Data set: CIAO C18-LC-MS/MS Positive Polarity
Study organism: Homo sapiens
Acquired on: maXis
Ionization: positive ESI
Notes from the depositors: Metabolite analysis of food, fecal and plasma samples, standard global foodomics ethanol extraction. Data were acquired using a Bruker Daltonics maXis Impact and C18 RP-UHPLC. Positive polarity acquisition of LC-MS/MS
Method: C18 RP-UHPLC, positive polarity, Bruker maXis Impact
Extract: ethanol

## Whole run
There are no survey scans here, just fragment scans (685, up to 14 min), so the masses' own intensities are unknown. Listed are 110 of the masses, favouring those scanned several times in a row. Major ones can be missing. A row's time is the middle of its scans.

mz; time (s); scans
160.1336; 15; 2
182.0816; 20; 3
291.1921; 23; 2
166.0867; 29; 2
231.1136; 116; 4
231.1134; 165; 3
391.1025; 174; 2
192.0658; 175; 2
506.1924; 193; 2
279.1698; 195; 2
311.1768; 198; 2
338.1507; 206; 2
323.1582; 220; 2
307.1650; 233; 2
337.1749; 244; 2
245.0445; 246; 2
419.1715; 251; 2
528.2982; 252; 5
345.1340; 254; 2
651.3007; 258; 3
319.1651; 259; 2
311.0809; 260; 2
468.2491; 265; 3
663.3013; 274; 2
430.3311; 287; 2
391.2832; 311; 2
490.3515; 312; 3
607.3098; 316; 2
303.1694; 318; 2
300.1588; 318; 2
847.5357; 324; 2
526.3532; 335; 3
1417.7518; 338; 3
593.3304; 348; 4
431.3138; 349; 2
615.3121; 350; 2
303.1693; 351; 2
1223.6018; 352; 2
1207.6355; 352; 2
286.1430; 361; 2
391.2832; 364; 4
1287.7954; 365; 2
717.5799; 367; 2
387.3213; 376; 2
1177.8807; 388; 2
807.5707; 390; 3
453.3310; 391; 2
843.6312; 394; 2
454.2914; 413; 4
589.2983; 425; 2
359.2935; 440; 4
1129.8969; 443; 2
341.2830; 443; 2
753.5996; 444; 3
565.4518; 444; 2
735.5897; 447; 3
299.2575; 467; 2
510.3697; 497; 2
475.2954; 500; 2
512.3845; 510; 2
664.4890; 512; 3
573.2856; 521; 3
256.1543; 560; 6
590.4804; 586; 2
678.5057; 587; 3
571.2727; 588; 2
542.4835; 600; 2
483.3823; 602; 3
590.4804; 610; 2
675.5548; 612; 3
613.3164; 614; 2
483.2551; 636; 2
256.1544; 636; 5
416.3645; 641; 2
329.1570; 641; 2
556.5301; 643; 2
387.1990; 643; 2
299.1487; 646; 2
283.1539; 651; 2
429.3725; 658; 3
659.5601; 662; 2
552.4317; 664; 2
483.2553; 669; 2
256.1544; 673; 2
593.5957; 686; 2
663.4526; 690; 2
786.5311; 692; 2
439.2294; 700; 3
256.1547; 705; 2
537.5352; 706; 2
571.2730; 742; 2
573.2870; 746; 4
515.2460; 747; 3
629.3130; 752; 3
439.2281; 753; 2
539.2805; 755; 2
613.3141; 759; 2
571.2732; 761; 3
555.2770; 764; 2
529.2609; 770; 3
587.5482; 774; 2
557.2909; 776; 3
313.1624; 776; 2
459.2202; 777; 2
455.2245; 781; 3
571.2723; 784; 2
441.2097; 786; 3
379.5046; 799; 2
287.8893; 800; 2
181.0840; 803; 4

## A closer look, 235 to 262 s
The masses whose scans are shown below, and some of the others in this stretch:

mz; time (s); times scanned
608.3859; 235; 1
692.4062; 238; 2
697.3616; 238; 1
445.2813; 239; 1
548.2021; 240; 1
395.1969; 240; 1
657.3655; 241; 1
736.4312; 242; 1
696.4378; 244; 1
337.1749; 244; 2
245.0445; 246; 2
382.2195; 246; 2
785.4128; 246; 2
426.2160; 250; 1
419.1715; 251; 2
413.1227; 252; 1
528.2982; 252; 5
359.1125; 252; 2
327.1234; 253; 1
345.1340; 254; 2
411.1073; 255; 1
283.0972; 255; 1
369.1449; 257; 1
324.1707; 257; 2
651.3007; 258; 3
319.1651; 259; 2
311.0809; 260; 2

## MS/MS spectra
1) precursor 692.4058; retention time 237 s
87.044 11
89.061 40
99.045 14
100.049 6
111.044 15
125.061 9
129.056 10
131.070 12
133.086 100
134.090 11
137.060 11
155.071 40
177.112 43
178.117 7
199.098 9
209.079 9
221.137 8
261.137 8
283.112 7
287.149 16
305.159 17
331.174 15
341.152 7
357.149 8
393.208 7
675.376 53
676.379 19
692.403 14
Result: C30H62NO16+; most likely C30H58O16 as [M+NH4]+. No structure assigned.
Peaks: 692.403 C30H62NO16+ precursor | 675.376 C30H59O16+ (loss of NH3) | 357.149 C24H21O3+ | 341.152 C24H21O2+ | 331.174 C16H27O7+ | 305.159 C14H25O7+ | 287.149 C14H23O6+ | 283.112 C21H15O+ | 221.137 C10H21O5+ | 177.112 C8H17O4+ | 155.071 C8H11O3+ | 133.086 C6H13O3+ | 131.070 C6H11O3+ | 111.044 C6H7O2+ | 99.045 C5H7O2+ | 89.061 C4H9O2+ | 87.044 C4H7O2+
Ranked candidates for C30H58O16 [M+NH4]+: OCCOCCOCCOCCOCCOCCOC1COC2C(OCCOCCOCCOCCOCCOCCO)COC12 (in silico) 0.08 | O=C(O)CCCCC(=O)OCCOCCOCCOCCOCCOCCOCCOCCOCCOCCOCCOCCO 0.04 | O=C(CCCCC(=O)OCCOCCOCCOCCOCCOCCO)OCCOCCOCCOCCOCCOCCO (in silico) 0.03 | something else 0.85

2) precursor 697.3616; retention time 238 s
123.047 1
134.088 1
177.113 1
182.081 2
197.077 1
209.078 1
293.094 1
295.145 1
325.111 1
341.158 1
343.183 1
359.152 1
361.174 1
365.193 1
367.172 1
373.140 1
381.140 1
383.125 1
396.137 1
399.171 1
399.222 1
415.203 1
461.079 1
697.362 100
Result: Comes out with scan 1, and the two masses fit one molecule, C30H58O16, as [M+NH4]+ there and [M+Na]+ here. The ion is then C30H58NaO16+.
Peaks: 697.362 C30H58NaO16+ precursor | 399.222 C17H35O10+ | 381.140 C15H25O11+ | 359.152 C20H23O6+ | 177.113 C8H17O4+

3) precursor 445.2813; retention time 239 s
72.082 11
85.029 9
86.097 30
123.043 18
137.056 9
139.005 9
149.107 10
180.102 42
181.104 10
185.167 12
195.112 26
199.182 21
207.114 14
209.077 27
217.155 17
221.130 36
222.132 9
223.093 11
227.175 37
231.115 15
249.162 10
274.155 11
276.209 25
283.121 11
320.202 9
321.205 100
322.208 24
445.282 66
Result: Fragments with one fitting formula: 149.107 C9H13N2+, 86.097 C5H12N+, 85.029 C4H5O2+.

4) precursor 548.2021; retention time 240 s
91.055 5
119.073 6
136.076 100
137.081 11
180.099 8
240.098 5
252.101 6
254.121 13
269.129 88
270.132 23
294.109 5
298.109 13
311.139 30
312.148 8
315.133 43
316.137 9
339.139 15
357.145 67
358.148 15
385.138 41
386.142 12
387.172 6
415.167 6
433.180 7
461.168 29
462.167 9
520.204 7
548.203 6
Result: C29H30N3O8+; most likely C29H29N3O8 as [M+H]+. No structure assigned. Likely class: Carboxylic acids and derivatives.
Peaks: 548.203 C29H30N3O8+ precursor | 462.167 C25H24N3O6+ (loss of C4H6O2) | 461.168 C26H25N2O6+ (loss of C3H5NO2) | 415.167 C25H23N2O4+ | 387.172 C24H23N2O3+ | 385.138 C20H21N2O6+ | 357.145 C19H21N2O5+ | 339.139 C24H19O2+ | 315.133 C17H19N2O4+ | 311.139 C18H19N2O3+ | 298.109 C17H16NO4+ | 294.109 C13H16N3O5+ | 269.129 C16H17N2O2+ | 252.101 C16H14NO2+ | 240.098 C10H14N3O4+ | 136.076 C8H10NO+ | 91.055 C7H7+
Ranked candidates for C29H29N3O8 [M+H]+: CC(=O)NC1Cc2ccc(cc2)Oc2cc(ccc2O)CC(C(=O)O)N=C(O)C(Cc2ccc(O)cc2)N=C1O 0.18 | CC(=O)NC1Cc2cccc(c2)Oc2cc(ccc2O)CC(C(=O)O)NC(=O)C(Cc2ccc(O)cc2)NC1=O 0.15 | something else 0.67

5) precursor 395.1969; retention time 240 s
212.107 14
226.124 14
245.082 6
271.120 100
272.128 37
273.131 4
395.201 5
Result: Tentative composition C23H27N2O4+.
Peaks: 272.128 C16H18NO3+ | 271.120 C16H17NO3+• | 245.082 C14H13O4+ | 212.107 C14H14NO+

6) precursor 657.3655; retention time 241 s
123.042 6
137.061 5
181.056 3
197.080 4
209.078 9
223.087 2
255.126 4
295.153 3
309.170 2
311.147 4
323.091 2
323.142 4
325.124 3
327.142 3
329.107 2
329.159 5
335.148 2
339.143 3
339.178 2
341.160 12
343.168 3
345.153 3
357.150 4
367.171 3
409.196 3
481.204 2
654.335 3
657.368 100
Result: Likely HO-PEG14-OH, OCCOCCOCCOCCOCCOCCOCCOCCOCCOCCOCCOCCOCCOCCO (C28H58O15, [M+Na]+). Another ion of the same compound would help confirm this.
Peaks: 657.368 C28H58NaO15+ precursor | 341.160 C17H25O7+ | 329.107 C11H21O11+ | 309.170 C17H25O5+

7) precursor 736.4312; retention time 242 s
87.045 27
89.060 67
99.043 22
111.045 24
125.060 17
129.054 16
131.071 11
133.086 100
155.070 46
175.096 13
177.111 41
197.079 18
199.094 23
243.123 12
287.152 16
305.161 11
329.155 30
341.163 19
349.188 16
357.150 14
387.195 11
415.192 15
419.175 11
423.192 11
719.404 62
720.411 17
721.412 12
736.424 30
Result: Tentative composition C32H66NO17+.
Peaks: 719.404 C32H63O17+ (loss of NH3) | 419.175 C15H31O13+ | 387.195 C26H27O3+ | 357.150 C24H21O3+ | 349.188 C19H27NO5+• | 341.163 C20H23NO4+• | 329.155 C23H21O2+ | 305.161 C14H25O7+ | 287.152 C17H21NO3+• | 243.123 C12H19O5+ | 175.096 C8H15O4+ | 155.070 C8H11O3+ | 133.086 C6H13O3+ | 131.071 C6H11O3+ | 129.054 C6H9O3+ | 125.060 C7H9O2+ | 111.045 C6H7O2+ | 99.043 C5H7O2+ | 89.060 C4H9O2+ | 87.045 C4H7O2+

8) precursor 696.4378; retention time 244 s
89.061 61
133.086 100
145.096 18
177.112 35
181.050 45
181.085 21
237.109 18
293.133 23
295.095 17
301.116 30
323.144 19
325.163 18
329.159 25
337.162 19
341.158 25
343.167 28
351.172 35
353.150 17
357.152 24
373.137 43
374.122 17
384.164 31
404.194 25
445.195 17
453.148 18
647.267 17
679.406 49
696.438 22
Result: Tentative composition C30H66NO16+.
Peaks: 696.438 C30H66NO16+ precursor | 373.137 C16H23NO9+• | 343.167 C24H23O2+ | 341.158 C17H25O7+ | 329.159 C16H25O7+ | 325.163 C17H25O6+ | 323.144 C24H19O+ | 301.116 C13H19NO7+• | 295.095 C18H15O4+ | 293.133 C23H17+ | 181.085 C10H13O3+ | 181.050 C9H9O4+ | 177.112 C8H17O4+ | 133.086 C6H13O3+ | 89.061 C4H9O2+

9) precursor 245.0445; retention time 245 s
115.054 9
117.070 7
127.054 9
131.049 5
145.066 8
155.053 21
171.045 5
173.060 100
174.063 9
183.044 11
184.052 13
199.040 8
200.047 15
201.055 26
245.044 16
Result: Ion formula C13H9O5+; adduct and structure open.
Peaks: 245.044 C13H9O5+ precursor | 201.055 C12H9O3+ (loss of CO2) | 200.047 C12H8O3+• | 199.040 C12H7O3+ (loss of CH2O2) | 184.052 C12H8O2+• | 183.044 C12H7O2+ (loss of CH2O3) | 173.060 C11H9O2+ (loss of C2O3) | 171.045 C11H7O2+ (loss of C2H2O3) | 145.066 C10H9O+ (loss of C3O4) | 131.049 C9H7O+ | 127.054 C10H7+ | 115.054 C9H7+

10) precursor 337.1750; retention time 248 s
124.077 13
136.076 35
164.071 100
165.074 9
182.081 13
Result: Tentative composition C17H25N2O5+.
Peaks: 182.081 C9H12NO3+ | 164.071 C9H10NO2+ | 136.076 C8H10NO+

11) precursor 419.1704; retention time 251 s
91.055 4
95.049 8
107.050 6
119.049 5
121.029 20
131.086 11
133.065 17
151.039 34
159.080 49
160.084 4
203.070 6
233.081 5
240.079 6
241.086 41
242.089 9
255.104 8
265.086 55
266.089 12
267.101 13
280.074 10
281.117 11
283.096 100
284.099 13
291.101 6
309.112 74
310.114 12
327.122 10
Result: [M+H]+ of C22H26O8; probably syringaresinol, COc1cc(C2OCC3C(c4cc(OC)c(O)c(OC)c4)OCC23)cc(OC)c1O or a near isomer. This scan alone may not settle the call.
Peaks: 327.122 C19H19O5+ (loss of C3H8O3) | 309.112 C19H17O4+ | 291.101 C19H15O3+ | 283.096 C17H15O4+ | 281.117 C18H17O3+ | 267.101 C17H15O3+ | 241.086 C15H13O3+ | 233.081 C13H13O4+ | 203.070 C12H11O3+ | 159.080 C11H11O+ | 151.039 C8H7O3+ | 133.065 C9H9O+ | 131.086 C10H11+ | 121.029 C7H5O2+ | 119.049 C8H7O+ | 107.050 C7H7O+ | 95.049 C6H7O+ | 91.055 C7H7+
Ranked candidates for C22H26O8 [M+H]+: syringaresinol, COc1cc(C2OCC3C(c4cc(OC)c(O)c(OC)c4)OCC23)cc(OC)c1O 0.47 | something else 0.53

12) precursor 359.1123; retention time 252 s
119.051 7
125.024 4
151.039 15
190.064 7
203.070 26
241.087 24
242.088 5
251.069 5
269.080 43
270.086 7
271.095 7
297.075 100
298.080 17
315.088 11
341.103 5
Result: C19H19O7+; most likely C19H18O7 as [M+H]+. No structure assigned.
Peaks: 341.103 C19H17O6+ (loss of H2O) | 315.088 C17H15O6+ (loss of C2H4O) | 297.075 C17H13O5+ (loss of C2H6O2) | 269.080 C16H13O4+ (loss of C3H6O3) | 251.069 C16H11O3+ | 241.087 C15H13O3+ | 203.070 C12H11O3+ | 151.039 C8H7O3+ | 125.024 C6H5O3+

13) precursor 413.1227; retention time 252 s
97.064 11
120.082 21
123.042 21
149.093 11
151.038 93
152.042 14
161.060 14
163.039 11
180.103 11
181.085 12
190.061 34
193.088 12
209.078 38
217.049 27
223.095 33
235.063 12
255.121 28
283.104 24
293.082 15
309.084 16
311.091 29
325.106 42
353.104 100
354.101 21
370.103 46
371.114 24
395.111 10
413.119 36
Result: Tentative formulas, best first: C19H21F3N2O3P+ 0.89. Top candidate: [M+H]+ of C19H20F3N2O3P. Mass differences fit C2H2O to 371.114, C2H4O2 to 353.104.

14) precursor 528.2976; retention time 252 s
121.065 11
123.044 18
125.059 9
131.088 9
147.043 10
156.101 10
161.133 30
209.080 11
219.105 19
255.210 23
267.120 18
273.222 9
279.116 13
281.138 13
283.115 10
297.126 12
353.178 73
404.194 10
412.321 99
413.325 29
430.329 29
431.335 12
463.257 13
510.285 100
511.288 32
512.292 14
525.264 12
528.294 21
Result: Tentative composition C27H46NO7S+. This scan alone may not settle the call.
Peaks: 528.294 C27H46NO7S+ precursor | 510.285 C27H44NO6S+ (loss of H2O) | 353.178 C19H29O4S+ | 283.115 C18H19OS+ | 279.116 C22H15+ | 273.222 C19H29O+ | 267.120 C18H19S+ | 255.210 C19H27+ | 219.105 C10H19O3S+ | 161.133 C12H17+ | 131.088 C7H15S+ | 125.059 C7H9O2+ | 121.065 C8H9O+

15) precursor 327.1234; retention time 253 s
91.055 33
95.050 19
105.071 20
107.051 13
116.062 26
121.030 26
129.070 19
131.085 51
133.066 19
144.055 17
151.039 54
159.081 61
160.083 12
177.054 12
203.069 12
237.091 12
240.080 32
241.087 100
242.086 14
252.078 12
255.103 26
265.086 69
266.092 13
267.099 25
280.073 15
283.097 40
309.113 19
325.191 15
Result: Tentative composition C19H19O5+.
Peaks: 309.113 C19H17O4+ (loss of H2O) | 283.097 C17H15O4+ (loss of C2H4O) | 280.073 C17H12O4+• | 265.086 C17H13O3+ (loss of C2H6O2) | 255.103 C16H15O3+ (loss of C3H4O2) | 252.078 C16H12O3+• | 241.087 C15H13O3+ (loss of C4H6O2) | 237.091 C16H13O2+ (loss of C3H6O3) | 203.069 C12H11O3+ | 177.054 C10H9O3+ | 159.081 C11H11O+ | 151.039 C8H7O3+ | 131.085 C10H11+ | 129.070 C10H9+ | 116.062 C9H8+• | 91.055 C7H7+

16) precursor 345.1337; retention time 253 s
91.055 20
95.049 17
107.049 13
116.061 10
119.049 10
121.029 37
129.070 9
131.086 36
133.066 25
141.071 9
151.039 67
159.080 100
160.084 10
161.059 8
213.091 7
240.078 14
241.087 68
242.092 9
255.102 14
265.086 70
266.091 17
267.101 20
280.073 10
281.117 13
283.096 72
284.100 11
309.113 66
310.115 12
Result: Reads as calcium adduct ion (CaC10H28N3O5Cl+).

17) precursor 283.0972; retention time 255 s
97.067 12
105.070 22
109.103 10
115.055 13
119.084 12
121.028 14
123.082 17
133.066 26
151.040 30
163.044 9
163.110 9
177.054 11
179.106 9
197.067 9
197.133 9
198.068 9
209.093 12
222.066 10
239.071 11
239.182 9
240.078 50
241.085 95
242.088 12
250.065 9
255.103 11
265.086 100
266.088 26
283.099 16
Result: C17H15O4+; most likely C17H14O4 as [M+H]+. No structure assigned.
Peaks: 283.099 C17H15O4+ precursor | 265.086 C17H13O3+ (loss of H2O) | 255.103 C16H15O3+ (loss of CO) | 241.085 C15H13O3+ (loss of C2H2O) | 240.078 C15H12O3+• | 239.071 C15H11O3+ (loss of C2H4O) | 222.066 C15H10O2+• | 177.054 C10H9O3+ | 151.040 C8H7O3+ | 133.066 C9H9O+ | 121.028 C7H5O2+ | 115.055 C9H7+ | 105.070 C8H9+

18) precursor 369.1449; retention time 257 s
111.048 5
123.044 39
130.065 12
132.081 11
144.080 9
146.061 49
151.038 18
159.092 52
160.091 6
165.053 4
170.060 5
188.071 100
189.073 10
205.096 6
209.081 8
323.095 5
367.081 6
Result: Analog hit: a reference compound | O=C(CCc1ccccc1)NC(Cc1c[nH]c2ccccc12)C(=O)O | [M+H]+ | delta +31.9898 | +O2. 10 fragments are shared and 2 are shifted. Ion C20H21N2O5+, neutral C20H20N2O5. Treat the relationship as a lead only.
Peaks: 205.096 C11H13N2O2+ | 188.071 C11H10NO2+ | 170.060 C11H8NO+ | 159.092 C10H11N2+ | 146.061 C9H8NO+ | 144.080 C10H10N+ | 132.081 C9H10N+ | 130.065 C9H8N+

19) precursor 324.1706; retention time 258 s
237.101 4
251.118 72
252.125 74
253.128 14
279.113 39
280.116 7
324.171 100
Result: [M+H]+ of C19H21N3O2; a weak lead is COc1ccc(-c2nc3ccc(C)cn3c2CC(=O)N(C)C)cc1 or something close to it. Likely class: Azoles.
Peaks: 324.171 C19H22N3O2+ precursor | 279.113 C17H15N2O2+ (loss of C2H7N) | 252.125 C16H16N2O+• | 251.118 C16H15N2O+ (loss of C3H7NO) | 237.101 C15H13N2O+ (loss of C4H9NO)
Ranked candidates for C19H21N3O2 [M+H]+: COc1ccc(-c2nc3ccc(C)cn3c2CC(=O)N(C)C)cc1 0.13 | Cc1ccc(-c2[nH]c3cc(=O)c(C)cn3c2CC(=O)N(C)C)cc1 0.06 | Cc1ccc(-c2nc3c(O)cc(C)cn3c2CC(=O)N(C)C)cc1 0.05 | something else 0.76

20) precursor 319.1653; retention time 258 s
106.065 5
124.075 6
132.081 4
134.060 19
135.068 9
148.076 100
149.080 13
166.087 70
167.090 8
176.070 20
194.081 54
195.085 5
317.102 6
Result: C17H23N2O4+; most likely C17H22N2O4 as [M+H]+. No structure assigned.
Peaks: 194.081 C10H12NO3+ | 176.070 C10H10NO2+ | 166.087 C9H12NO2+ | 148.076 C9H10NO+ | 134.060 C8H8NO+ | 132.081 C9H10N+ | 124.075 C7H10NO+ | 106.065 C7H8N+

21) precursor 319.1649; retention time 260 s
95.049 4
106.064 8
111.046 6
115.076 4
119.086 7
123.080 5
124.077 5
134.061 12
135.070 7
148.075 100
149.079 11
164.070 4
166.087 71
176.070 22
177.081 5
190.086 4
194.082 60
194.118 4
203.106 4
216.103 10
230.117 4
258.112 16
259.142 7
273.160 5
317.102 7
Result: C17H23N2O4+; most likely C17H22N2O4 as [M+H]+. No structure assigned.
Peaks: 273.160 C16H21N2O2+ (loss of CH2O2) | 258.112 C15H16NO3+ (loss of C2H7NO) | 230.117 C14H16NO2+ (loss of C3H7NO2) | 216.103 C13H14NO2+ | 203.106 C13H15O2+ | 194.118 C11H16NO2+ | 194.082 C10H12NO3+ | 190.086 C11H12NO2+ | 176.070 C10H10NO2+ | 166.087 C9H12NO2+ | 164.070 C9H10NO2+ | 148.075 C9H10NO+ | 134.061 C8H8NO+ | 119.086 C9H11+ | 115.076 C6H11O2+ | 106.064 C7H8N+ | 95.049 C6H7O+

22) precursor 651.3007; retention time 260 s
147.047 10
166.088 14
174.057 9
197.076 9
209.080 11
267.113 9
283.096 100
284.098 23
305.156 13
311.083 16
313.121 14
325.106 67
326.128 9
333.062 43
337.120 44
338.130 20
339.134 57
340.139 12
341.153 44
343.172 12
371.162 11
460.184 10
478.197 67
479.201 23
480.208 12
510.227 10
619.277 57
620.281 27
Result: C34H43N4O9+; most likely C34H42N4O9 as [M+H]+. No structure assigned. Likely class: Tetrapyrroles and derivatives. This scan alone may not settle the call.
Peaks: 619.277 C33H39N4O8+ (loss of CH4O) | 510.227 C32H32NO5+ | 480.208 C23H32N2O9+• | 478.197 C26H28N3O6+ | 371.162 C20H23N2O5+ | 343.172 C12H27N2O9+ | 341.153 C24H21O2+ | 339.134 C19H19N2O4+ | 338.130 C22H16N3O+ | 337.120 C19H17N2O4+ | 326.128 C21H16N3O+ | 283.096 C17H15O4+ | 267.113 C16H15N2O2+
Ranked candidates for C34H42N4O9 [M+H]+: COC(=O)C1C(=O)c2c([nH]c(CC3NC(=O)C(C)=C3CCO)c2C)C1c1[nH]c(CC2NC(=O)C(CCO)=C2C)c(C)c1CCC(=O)O (in silico) 0.14 | something else 0.86

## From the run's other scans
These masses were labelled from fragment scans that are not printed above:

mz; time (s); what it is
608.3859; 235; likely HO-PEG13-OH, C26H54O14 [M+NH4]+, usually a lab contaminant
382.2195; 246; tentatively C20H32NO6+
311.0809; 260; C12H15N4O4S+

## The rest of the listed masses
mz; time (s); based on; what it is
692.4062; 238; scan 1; probably C30H58O16 [M+NH4]+, in a PEG-type series, so probably a contaminant
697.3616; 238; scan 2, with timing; probably [M+Na]+ of the molecule that gives 692.4062 (C30H58O16), in a PEG-type series, so probably a contaminant
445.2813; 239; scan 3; unknown
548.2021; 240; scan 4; probably C29H29N3O8 [M+H]+
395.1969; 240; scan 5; tentatively C23H27N2O4+
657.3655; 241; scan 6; likely HO-PEG14-OH, C28H58O15 [M+Na]+, usually a lab contaminant
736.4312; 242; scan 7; tentatively C32H66NO17+, in a PEG-type series, so probably a contaminant
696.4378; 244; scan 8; tentatively C30H66NO16+
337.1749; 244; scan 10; tentatively C17H25N2O5+
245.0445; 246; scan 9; C13H9O5+
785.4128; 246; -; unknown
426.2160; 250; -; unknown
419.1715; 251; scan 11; likely syringaresinol or an isomer, C22H26O8 [M+H]+
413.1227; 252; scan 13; unknown
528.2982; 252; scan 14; tentatively C27H46NO7S+
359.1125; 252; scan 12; probably C19H18O7 [M+H]+
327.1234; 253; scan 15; tentatively C19H19O5+
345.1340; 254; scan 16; probably a calcium adduct ion
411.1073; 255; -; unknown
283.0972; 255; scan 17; probably C17H14O4 [M+H]+
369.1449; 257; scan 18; probably C20H20N2O5 [M+H]+
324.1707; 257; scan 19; tentatively COc1ccc(-c2nc3ccc(C)cn3c2CC(=O)N(C)C)cc1 or an isomer, C19H21N3O2 [M+H]+
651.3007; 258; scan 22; probably C34H42N4O9 [M+H]+
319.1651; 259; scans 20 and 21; probably C17H22N2O4 [M+H]+

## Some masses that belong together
- At 238 s, 2 masses probably come from one molecule, C30H58O16, in a PEG-type series, so probably a contaminant: 692.4062 [M+NH4]+ and 697.3616 [M+Na]+.